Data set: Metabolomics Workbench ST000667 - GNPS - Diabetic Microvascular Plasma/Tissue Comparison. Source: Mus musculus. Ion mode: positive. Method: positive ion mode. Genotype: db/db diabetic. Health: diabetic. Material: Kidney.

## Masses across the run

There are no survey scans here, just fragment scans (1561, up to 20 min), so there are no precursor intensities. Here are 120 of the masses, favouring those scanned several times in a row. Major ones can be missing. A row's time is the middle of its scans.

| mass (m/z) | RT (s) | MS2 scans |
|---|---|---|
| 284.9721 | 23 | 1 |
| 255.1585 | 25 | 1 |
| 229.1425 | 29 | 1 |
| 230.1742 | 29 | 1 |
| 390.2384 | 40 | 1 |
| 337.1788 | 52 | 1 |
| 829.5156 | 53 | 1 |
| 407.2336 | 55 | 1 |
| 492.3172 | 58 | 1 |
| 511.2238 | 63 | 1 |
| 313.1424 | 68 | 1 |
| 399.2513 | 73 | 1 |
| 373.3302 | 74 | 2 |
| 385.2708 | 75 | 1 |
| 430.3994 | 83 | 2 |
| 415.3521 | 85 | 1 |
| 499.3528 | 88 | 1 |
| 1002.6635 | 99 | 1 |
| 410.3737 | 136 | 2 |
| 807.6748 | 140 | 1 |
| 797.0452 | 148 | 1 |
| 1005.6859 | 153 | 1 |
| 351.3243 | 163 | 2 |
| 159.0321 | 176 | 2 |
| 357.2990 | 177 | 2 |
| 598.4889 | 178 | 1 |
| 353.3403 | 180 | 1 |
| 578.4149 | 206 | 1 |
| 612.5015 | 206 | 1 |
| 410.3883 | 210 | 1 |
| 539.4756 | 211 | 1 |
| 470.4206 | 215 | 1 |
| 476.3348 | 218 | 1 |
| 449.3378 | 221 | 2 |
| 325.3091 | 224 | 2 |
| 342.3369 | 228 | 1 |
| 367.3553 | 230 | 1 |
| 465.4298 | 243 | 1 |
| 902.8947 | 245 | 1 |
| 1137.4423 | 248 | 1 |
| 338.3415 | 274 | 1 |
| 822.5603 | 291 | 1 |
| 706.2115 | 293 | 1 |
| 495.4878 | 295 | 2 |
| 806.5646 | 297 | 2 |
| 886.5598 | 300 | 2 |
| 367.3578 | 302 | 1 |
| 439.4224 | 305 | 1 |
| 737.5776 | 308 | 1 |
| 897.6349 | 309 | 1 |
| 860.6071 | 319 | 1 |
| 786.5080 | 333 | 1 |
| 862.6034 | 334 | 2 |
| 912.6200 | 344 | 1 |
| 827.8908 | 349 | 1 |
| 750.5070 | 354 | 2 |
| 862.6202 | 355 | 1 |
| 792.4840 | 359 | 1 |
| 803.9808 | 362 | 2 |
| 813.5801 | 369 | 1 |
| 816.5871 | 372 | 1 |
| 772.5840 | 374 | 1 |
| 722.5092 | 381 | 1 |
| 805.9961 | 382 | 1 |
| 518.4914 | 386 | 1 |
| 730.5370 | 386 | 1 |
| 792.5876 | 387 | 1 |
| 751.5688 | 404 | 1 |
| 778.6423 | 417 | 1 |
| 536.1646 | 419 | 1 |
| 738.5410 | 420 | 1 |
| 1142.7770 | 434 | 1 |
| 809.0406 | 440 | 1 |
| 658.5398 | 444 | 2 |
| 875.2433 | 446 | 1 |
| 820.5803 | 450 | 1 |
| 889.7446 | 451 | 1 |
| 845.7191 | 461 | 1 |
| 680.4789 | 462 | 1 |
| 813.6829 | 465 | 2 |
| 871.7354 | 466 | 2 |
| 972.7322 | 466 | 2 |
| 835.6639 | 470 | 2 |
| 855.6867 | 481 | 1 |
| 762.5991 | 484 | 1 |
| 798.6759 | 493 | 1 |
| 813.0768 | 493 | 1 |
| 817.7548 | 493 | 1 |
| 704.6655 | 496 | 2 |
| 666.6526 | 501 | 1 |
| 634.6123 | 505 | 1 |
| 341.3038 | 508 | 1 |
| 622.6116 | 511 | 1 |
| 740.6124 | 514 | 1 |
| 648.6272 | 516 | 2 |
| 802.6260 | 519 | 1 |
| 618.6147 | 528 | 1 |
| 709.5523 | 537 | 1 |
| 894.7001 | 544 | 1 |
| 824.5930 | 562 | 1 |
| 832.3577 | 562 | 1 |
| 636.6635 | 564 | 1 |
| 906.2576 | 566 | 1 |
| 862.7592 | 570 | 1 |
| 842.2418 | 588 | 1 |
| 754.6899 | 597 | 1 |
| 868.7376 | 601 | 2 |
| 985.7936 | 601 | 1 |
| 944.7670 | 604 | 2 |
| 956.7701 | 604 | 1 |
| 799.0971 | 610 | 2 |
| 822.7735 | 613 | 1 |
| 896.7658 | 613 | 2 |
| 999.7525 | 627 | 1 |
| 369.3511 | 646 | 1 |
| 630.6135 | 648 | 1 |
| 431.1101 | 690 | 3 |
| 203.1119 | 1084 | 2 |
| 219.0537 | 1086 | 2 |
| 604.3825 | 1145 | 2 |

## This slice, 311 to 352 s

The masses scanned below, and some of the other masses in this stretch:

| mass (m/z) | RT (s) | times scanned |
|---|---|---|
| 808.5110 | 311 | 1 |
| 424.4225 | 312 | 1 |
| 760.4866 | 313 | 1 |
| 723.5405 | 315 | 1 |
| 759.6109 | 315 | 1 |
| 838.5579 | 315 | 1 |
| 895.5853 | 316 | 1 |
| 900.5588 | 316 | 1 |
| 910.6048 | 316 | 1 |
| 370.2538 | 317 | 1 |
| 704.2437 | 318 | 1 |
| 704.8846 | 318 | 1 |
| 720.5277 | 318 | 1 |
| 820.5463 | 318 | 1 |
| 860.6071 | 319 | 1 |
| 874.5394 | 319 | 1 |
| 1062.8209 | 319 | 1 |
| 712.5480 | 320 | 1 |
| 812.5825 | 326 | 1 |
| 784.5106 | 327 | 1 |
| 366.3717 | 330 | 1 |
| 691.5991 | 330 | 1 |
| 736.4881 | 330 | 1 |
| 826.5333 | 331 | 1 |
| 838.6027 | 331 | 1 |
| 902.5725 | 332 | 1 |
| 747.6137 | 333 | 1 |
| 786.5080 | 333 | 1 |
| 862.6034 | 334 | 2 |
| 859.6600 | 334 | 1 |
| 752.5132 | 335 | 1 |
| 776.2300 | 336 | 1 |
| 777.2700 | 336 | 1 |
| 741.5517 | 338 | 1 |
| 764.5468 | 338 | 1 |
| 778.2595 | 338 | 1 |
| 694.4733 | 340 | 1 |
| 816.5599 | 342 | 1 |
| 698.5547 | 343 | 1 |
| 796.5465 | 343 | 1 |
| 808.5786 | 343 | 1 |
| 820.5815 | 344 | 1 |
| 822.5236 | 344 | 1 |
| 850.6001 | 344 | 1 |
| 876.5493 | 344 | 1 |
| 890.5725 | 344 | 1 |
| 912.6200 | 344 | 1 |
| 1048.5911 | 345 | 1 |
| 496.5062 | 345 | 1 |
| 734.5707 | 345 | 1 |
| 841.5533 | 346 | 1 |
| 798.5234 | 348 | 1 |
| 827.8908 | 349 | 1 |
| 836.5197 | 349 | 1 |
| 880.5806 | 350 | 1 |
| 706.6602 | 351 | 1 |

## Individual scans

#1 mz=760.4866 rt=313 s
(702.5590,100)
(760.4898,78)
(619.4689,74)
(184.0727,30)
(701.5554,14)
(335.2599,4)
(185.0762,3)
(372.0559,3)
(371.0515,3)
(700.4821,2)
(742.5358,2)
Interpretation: Best ion formula, uncertain: C43H71NO8P+.

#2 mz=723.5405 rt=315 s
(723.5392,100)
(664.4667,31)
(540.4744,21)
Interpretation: Tentatively the lipid SM 34:2;O2 (C39H77N2O6P, [M+Na]+).
Peak assignments: 723.5392 precursor | 664.4667 C36H68NNaO6P+ loss of C3H9N

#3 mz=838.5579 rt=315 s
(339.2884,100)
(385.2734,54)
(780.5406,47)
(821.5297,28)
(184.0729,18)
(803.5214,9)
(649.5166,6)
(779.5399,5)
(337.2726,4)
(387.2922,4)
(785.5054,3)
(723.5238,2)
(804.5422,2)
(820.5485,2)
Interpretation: Best ion formula, uncertain: C46H81NO10P+.
Peak assignments: 821.5297 C46H78O10P+ loss of NH3 | 803.5214 C46H76O9P+ loss of H2O + NH3 | 339.2884 C21H39O3+ | 337.2726 C21H37O3+ | 184.0729 C5H15NO4P+

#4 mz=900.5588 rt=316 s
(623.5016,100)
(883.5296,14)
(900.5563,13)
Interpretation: Ion C47H83NO13P+, likely [M+NH4]+ of C47H79O13P; structure open. Likely class: Glycerophospholipids.
Peak assignments: 900.5563 precursor | 883.5296 C47H80O13P+ loss of NH3

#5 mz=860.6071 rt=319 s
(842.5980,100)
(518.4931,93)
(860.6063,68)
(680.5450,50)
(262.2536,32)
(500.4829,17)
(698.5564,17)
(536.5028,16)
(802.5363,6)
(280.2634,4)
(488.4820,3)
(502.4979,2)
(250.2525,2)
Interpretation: Tentatively the lipid Hex2Cer 34:2;O2 (C46H85NO13, [M+H]+).
Peak assignments: 860.6063 precursor | 842.5980 C46H84NO12+ loss of H2O | 802.5363 C42H76NO13+ loss of C4H10 | 698.5564 C40H76NO8+ | 680.5450 C40H74NO7+ | 536.5028 C34H66NO3+ | 518.4931 C34H64NO2+ | 500.4829 C34H62NO+ | 280.2634 C18H34NO+ | 262.2536 C18H32N+

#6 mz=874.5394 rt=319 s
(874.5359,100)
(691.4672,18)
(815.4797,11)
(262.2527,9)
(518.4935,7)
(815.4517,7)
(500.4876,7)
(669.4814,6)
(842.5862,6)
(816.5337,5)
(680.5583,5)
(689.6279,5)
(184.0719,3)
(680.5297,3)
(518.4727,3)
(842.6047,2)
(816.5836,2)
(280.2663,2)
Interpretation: The ion is C43H82NNaO13P+. Another ion of the same compound would help confirm this.
Peak assignments: 874.5359 precursor | 680.5297 C36H74NO10+

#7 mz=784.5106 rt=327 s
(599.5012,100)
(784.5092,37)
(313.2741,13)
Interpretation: PS 36:4, C42H74NO10P, [M+H]+; phosphatidylserine by its class-specific fragments.
Peak assignments: 784.5092 precursor | 599.5012 C39H67O4+ | 313.2741 C19H37O3+

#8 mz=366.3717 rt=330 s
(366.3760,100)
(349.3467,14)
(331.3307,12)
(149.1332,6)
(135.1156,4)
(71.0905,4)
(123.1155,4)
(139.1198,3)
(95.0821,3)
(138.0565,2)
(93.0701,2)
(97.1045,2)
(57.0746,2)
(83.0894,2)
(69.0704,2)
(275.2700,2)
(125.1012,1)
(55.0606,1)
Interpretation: The ion is C24H48NO+.

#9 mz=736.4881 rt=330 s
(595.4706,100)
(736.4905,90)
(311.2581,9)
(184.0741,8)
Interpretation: The ion is C41H71NO8P+.

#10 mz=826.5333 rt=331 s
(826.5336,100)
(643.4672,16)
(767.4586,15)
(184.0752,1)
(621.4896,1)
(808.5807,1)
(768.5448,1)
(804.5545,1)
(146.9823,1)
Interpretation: Ion C46H78NNaO8P+, likely [M+Na]+ of C46H78NO8P; structure open. Likely class: Glycerophospholipids.
Peak assignments: 826.5336 precursor | 767.4586 C43H69NaO8P+ loss of C3H9N | 184.0752 C12H10NO+

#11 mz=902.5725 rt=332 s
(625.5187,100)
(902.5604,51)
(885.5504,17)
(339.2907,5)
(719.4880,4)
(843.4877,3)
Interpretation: Level 3: PI 38:5 | C47H81O13P | [M+NH4]+.
Peak assignments: 885.5504 C47H82O13P+ loss of NH3 | 339.2907 C21H39O3+

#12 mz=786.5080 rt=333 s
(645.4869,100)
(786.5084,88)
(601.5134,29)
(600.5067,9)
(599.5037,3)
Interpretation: PE 40:9, C45H72NO8P, [M+H]+; phosphatidylethanolamine by its class-specific fragments.

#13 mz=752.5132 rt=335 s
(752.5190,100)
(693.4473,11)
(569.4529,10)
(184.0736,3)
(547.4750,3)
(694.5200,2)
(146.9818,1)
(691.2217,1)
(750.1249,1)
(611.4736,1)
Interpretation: Ion C40H76NNaO8P+, likely [M+Na]+ of C40H76NO8P; structure open.
Peak assignments: 752.5190 precursor | 693.4473 C37H67NaO8P+ loss of C3H9N | 547.4750 C35H63O4+ | 146.9818 C2H5NaO4P+

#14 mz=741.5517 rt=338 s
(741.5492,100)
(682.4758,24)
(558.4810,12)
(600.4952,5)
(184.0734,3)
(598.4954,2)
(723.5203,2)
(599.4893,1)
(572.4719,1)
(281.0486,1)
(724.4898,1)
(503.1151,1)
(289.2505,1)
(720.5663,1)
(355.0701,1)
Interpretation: Ion C39H79N2NaO7P+, likely [M+Na]+ of C39H79N2O7P; structure open.
Peak assignments: 741.5492 precursor | 682.4758 C36H70NNaO7P+ loss of C3H9N

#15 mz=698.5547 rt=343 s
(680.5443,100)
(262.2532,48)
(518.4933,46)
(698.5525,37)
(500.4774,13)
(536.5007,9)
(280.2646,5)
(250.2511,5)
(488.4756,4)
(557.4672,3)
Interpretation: Tentatively the lipid HexCer 34:2;O2 (C40H75NO8, [M+H]+).
Peak assignments: 698.5525 precursor | 680.5443 C40H74NO7+ loss of H2O | 536.5007 C34H66NO3+ | 518.4933 C34H64NO2+ | 280.2646 C18H34NO+ | 262.2532 C18H32N+

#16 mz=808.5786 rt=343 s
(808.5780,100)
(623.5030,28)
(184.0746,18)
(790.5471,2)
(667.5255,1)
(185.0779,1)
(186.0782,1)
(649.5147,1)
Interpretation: Level 3: PC 38:5 | C46H82NO8P | [M+H]+.

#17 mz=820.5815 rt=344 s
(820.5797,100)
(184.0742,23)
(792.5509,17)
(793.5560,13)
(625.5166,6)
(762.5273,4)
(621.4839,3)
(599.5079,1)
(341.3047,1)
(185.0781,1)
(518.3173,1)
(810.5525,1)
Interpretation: Best ion formula, uncertain: C47H83NO8P+. This scan alone may not settle the call.
Peak assignments: 820.5797 precursor | 792.5509 C45H79NO8P+ loss of C2H4 | 184.0742 C5H15NO4P+

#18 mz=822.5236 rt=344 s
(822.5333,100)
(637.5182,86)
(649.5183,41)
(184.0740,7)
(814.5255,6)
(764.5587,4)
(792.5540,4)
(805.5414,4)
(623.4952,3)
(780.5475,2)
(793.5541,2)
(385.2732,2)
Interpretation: [M+H]+ of PS 39:6, C45H76NO10P (rule-based lipid annotation).

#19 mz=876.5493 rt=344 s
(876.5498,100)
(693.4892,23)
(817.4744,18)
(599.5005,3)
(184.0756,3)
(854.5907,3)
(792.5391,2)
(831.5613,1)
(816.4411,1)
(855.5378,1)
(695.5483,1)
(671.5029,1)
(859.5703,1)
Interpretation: Ion C50H80NNaO8P+, likely [M+Na]+ of C50H80NO8P; structure open.
Peak assignments: 876.5498 precursor | 817.4744 C47H71NaO8P+ loss of C3H9N | 184.0756 C12H10NO+

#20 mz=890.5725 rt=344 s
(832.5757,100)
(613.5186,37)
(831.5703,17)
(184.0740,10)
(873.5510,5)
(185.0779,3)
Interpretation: The ion is C46H85NO13P+.

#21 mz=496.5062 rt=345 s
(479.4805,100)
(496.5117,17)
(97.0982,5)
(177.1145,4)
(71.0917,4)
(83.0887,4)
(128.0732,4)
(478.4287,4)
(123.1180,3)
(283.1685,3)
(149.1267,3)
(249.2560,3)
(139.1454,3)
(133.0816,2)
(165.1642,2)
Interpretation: Neutral losses: NH3 to 479.4805. Formula candidates: C32H66NO2+, score 0.87.

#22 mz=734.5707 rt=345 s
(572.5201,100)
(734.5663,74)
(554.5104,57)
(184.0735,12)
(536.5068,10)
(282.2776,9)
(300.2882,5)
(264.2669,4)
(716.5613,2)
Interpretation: Formula C40H79NO10 ([M+H]+), rings plus double bonds: 2. No structure assigned.
Peak assignments: 572.5201 C38H68O3+• | 554.5104 C38H66O2+• | 536.5068 C34H66NO3+ | 300.2882 C18H38NO2+ | 282.2776 C18H36NO+

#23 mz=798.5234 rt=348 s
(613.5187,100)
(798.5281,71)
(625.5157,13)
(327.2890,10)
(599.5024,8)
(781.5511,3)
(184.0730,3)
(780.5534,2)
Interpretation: Level 3: PS 37:4 | C43H76NO10P | [M+H]+. Sum composition; the individual chains are not resolved.
Peak assignments: 798.5281 precursor | 613.5187 C40H69O4+ | 599.5024 C39H67O4+ | 327.2890 C20H39O3+

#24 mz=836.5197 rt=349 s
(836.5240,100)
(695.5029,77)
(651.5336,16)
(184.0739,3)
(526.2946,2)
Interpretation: [M+H]+ of PE 44:12, C49H74NO8P (rule-based lipid annotation).
Peak assignments: 836.5240 precursor | 651.5336 C43H71O4+

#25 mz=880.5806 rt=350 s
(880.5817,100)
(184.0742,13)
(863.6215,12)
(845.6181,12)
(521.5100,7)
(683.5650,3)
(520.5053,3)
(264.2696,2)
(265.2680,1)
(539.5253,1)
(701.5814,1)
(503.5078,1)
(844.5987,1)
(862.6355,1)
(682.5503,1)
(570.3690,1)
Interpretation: Lipid: PC 44:11 (C52H82NO8P, [M+H]+).
Peak assignments: 880.5817 precursor | 521.5100 C38H65+ | 264.2696 C18H34N+ | 184.0742 C5H15NO4P+

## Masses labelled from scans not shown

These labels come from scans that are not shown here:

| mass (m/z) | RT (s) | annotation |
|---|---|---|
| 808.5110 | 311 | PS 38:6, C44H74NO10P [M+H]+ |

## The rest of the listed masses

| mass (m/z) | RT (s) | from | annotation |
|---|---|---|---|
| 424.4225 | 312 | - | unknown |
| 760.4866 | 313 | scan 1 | tentatively C43H71NO8P+ |
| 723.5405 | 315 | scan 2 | tentatively SM 34:2;O2, C39H77N2O6P [M+Na]+ |
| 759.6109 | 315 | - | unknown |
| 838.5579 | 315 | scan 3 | tentatively C46H81NO10P+ |
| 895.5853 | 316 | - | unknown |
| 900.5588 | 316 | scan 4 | probably C47H79O13P [M+NH4]+ |
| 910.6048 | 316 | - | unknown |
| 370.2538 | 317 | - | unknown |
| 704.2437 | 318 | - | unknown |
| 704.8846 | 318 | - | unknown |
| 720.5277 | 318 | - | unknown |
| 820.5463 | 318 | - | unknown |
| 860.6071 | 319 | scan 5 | tentatively Hex2Cer 34:2;O2, C46H85NO13 [M+H]+ |
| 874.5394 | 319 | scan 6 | probably C43H82NNaO13P+ |
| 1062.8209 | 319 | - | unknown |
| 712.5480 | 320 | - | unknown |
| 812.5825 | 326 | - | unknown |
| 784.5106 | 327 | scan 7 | PS 36:4, C42H74NO10P [M+H]+ |
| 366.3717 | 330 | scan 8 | probably C24H48NO+ |
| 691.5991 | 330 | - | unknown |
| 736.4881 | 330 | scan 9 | probably C41H71NO8P+ |
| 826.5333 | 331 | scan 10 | probably C46H78NO8P [M+Na]+ |
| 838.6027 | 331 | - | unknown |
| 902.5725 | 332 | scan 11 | PI 38:5, C47H81O13P [M+NH4]+ |
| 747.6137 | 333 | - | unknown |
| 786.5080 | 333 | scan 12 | PE 40:9, C45H72NO8P [M+H]+ |
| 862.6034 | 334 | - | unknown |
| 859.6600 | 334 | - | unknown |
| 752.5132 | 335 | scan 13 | probably C40H76NO8P [M+Na]+ |
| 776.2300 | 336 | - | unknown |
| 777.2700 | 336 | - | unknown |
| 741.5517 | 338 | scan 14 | probably C39H79N2O7P [M+Na]+ |
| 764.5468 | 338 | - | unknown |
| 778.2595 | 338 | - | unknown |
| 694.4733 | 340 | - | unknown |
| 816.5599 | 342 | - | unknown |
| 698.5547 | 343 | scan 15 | tentatively HexCer 34:2;O2, C40H75NO8 [M+H]+ |
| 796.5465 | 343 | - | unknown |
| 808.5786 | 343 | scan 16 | PC 38:5, C46H82NO8P [M+H]+ |
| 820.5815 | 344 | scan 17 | tentatively C47H83NO8P+ |
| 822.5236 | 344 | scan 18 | PS 39:6, C45H76NO10P [M+H]+ |
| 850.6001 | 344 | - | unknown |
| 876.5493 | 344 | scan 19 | probably C50H80NO8P [M+Na]+ |
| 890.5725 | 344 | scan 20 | probably C46H85NO13P+ |
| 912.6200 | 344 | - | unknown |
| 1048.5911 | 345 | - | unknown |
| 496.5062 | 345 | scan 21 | unknown |
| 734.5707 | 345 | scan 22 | probably C40H79NO10 [M+H]+ |
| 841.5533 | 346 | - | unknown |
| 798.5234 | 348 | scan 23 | PS 37:4, C43H76NO10P [M+H]+ |
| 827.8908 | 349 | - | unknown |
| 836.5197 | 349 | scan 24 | PE 44:12, C49H74NO8P [M+H]+ |
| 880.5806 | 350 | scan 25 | PC 44:11, C52H82NO8P [M+H]+ |
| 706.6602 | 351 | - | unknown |